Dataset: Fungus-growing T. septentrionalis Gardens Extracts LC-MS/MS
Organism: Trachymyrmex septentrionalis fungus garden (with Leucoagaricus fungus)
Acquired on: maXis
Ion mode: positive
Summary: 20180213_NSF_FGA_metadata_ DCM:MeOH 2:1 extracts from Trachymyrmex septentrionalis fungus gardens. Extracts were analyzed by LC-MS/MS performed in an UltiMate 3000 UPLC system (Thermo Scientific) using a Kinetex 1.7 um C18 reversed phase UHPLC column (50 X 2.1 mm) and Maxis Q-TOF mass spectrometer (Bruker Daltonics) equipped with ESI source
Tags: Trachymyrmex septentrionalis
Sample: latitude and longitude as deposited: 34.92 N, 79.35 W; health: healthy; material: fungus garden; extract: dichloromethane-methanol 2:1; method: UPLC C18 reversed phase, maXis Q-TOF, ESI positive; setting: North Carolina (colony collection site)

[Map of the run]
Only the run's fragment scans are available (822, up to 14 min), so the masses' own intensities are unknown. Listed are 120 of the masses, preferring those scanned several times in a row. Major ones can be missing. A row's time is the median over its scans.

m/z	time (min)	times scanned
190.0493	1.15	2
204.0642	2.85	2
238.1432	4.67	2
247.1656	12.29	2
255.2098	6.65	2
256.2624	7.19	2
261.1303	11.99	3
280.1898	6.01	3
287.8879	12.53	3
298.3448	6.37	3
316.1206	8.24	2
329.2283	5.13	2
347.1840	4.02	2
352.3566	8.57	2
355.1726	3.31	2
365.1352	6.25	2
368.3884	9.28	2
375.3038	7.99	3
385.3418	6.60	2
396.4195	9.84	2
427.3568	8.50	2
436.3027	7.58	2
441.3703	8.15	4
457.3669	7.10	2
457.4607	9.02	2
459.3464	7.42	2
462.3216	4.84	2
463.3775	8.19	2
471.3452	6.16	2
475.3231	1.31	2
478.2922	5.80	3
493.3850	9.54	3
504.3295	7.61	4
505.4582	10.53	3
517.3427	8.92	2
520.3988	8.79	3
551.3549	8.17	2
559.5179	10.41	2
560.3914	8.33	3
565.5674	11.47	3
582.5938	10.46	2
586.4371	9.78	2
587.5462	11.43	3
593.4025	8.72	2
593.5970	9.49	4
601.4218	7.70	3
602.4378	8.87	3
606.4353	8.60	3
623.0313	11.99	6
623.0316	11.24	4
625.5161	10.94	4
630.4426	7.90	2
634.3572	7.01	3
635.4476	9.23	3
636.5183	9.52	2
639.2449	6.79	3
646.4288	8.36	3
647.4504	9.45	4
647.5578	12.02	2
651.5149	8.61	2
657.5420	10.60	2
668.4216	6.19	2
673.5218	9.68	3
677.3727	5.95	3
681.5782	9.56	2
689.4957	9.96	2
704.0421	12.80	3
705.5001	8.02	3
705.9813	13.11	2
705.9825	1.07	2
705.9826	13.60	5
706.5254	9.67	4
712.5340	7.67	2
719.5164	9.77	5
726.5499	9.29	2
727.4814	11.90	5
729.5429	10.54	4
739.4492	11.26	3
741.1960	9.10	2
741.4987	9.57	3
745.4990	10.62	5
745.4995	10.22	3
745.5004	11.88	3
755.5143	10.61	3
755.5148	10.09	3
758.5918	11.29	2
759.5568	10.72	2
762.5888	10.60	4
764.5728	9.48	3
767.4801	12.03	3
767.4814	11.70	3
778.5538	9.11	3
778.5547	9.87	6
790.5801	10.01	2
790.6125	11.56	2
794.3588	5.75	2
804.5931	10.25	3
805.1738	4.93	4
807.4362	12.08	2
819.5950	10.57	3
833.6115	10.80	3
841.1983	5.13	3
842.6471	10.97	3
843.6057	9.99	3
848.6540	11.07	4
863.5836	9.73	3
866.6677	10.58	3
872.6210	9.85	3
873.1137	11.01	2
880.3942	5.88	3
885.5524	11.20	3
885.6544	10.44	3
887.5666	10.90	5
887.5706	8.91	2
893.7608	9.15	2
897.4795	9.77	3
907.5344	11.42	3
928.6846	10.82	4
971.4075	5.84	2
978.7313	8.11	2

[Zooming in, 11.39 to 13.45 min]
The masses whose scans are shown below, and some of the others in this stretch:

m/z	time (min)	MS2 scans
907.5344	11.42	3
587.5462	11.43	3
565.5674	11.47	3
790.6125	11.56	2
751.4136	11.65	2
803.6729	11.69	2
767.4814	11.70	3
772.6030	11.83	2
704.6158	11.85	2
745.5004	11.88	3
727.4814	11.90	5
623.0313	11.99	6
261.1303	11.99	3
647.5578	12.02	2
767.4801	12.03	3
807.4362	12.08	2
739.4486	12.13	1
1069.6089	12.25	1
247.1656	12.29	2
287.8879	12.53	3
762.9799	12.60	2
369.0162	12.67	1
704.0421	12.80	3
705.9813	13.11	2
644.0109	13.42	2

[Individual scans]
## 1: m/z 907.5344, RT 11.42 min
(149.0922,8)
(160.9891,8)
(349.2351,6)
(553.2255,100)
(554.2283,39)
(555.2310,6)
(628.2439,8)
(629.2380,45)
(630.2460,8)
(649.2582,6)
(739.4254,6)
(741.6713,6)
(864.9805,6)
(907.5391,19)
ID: Tentative composition C55H72N4NaO6+. This scan alone may not settle the call.
Annotated peaks:
m/z 907.5391 precursor
m/z 649.2582 C41H38NaO6+
m/z 149.0922 C5H13N2O3+
Ranked candidates for C55H72N4O6 [M+Na]+:
Pheophytin-b, C=Cc1c(C)c2cc3nc(c4c5[nH]c(cc6nc(cc1[nH]2)C(C=O)=C6CC)c(C)c5C(=O)C4C(=O)OC)C(CCC(=O)OCC=C(C)CCCC(C)CCCC(C)CCCC(C)C)C3C, p=15%
C=CC1=C(C)C2=NC1=CC1=NC(=CC3=NC4=C(C5=NC(=C2)C(C)C5CC(O)C(=O)OCC=C(C)CCCC(C)CCCC(C)CCCC(C)C)C(C(=O)OC)C(=O)C4=C3C)C(CC)=C1C, p=3%
not listed, p=82%

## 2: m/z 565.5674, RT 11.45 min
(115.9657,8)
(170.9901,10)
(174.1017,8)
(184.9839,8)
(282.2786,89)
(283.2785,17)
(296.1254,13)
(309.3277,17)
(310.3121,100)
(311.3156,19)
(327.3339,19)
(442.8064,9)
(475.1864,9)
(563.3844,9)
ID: Tentative composition C36H73N2O2+.
Annotated peaks:
m/z 310.3121 C20H40NO+
m/z 309.3277 C20H41N2+
m/z 282.2786 C18H36NO+
Ranked candidates for C36H72N2O2 [M+H]+:
N-[2-(hexadecanoylamino)ethyl]octadecanamide, CCCCCCCCCCCCCCCCCC(=O)NCCNC(=O)CCCCCCCCCCCCCCC, p=18%
N-[4-(hexadecanoylamino)butyl]hexadecanamide, CCCCCCCCCCCCCCCC(=O)NCCCCNC(=O)CCCCCCCCCCCCCCC, p=10%
not listed, p=72%

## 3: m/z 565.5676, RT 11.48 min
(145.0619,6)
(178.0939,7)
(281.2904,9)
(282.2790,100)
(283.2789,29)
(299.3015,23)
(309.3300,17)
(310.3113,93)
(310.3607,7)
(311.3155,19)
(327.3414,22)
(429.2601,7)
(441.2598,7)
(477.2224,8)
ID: Likely formula C36H72N2O2 ([M+H]+, ion C36H73N2O2+).
Annotated peaks:
m/z 310.3113 C20H40NO+
m/z 282.2790 C18H36NO+
Ranked candidates for C36H72N2O2 [M+H]+:
N-[2-(hexadecanoylamino)ethyl]octadecanamide, CCCCCCCCCCCCCCCCCC(=O)NCCNC(=O)CCCCCCCCCCCCCCC, p=29%
N-[4-(hexadecanoylamino)butyl]hexadecanamide, CCCCCCCCCCCCCCCC(=O)NCCCCNC(=O)CCCCCCCCCCCCCCC, p=10%
not listed, p=61%

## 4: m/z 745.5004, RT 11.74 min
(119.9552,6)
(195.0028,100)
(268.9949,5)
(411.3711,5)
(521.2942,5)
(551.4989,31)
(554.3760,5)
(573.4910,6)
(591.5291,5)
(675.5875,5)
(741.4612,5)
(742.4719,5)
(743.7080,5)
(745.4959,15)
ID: Likely formula C38H75O10P ([M+Na]+, ion C38H75NaO10P+). Class: Glycerophospholipids.
Annotated peaks:
m/z 745.4959 precursor
m/z 573.4910 C37H65O4+
m/z 195.0028 C3H9NaO6P+

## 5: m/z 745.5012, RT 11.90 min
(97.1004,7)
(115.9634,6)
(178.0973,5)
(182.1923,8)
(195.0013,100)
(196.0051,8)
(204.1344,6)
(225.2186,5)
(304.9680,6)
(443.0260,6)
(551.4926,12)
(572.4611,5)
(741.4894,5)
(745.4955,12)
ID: Tentative composition C38H75NaO10P+.

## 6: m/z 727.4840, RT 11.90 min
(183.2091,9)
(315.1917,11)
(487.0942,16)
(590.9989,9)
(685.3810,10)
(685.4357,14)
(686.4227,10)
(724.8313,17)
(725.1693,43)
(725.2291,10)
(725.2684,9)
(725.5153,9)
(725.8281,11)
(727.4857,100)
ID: Tentative composition C38H73NaO9P+. Another ion of the same compound would help confirm this.

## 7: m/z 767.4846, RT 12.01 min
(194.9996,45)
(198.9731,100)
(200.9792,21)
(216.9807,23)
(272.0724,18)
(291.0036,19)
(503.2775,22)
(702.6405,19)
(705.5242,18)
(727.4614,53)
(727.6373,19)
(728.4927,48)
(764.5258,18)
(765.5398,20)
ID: Tentative composition C40H73NaO10P+.

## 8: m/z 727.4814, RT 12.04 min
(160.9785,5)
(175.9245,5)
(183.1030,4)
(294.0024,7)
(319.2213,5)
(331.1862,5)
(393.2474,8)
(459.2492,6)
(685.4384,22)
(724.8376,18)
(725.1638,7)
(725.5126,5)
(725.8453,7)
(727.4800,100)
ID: Tentative composition C45H69NaO4P+. Another ion of the same compound would help confirm this.

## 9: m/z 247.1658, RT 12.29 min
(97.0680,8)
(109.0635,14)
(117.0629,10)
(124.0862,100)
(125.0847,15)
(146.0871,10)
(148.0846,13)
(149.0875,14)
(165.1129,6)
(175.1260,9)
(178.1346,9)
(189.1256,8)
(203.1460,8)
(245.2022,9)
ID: Tentative composition C12H19N6+. This scan alone may not settle the call.
Annotated peaks:
m/z 178.1346 C10H16N3+ (loss of C2H3N3)
m/z 165.1129 C8H13N4+ (loss of C4H6N2)
m/z 124.0862 C6H10N3+
m/z 109.0635 C5H7N3+•

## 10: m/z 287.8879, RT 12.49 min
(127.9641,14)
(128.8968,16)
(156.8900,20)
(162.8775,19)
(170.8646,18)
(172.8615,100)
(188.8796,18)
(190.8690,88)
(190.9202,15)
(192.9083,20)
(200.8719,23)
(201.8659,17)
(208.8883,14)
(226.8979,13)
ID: Reads as inorganic or metal-containing ion. This scan alone may not settle the call.

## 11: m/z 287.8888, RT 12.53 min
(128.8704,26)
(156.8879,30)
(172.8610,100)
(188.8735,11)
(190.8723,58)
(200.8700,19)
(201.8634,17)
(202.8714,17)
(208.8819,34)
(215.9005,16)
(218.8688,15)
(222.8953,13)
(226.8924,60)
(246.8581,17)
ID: Reads as inorganic or metal-containing ion. This scan alone may not settle the call.

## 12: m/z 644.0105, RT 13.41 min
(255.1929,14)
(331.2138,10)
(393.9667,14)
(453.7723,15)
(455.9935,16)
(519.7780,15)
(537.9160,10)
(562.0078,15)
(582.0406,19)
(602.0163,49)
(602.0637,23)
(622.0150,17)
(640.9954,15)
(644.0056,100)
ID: No annotation.

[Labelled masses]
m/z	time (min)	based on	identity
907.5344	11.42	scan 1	tentatively C55H72N4NaO6+
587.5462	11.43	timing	probably [M+Na]+ of the molecule that gives 565.5674 (C36H72N2O2)
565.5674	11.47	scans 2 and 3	probably C36H72N2O2 [M+H]+
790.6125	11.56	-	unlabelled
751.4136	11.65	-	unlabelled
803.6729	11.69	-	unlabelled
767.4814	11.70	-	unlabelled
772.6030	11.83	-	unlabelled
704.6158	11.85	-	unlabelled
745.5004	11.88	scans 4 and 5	probably C38H75O10P [M+Na]+
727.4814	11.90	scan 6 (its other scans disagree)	tentatively C38H73NaO9P+
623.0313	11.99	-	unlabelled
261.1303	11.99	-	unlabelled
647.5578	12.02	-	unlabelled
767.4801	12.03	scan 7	tentatively C40H73NaO10P+
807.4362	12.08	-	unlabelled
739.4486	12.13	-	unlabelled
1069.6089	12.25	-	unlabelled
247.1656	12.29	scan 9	tentatively C12H19N6+
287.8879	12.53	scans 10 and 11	probably an inorganic or metal-containing ion
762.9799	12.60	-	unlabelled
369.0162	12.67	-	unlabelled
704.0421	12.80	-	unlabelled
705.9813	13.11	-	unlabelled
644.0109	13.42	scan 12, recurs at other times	unlabelled (perhaps background, or a peak's tail)

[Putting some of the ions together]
- At 11.47 min, 2 masses probably come from one molecule, C36H72N2O2: 565.5674 [M+H]+ and 587.5462 [M+Na]+.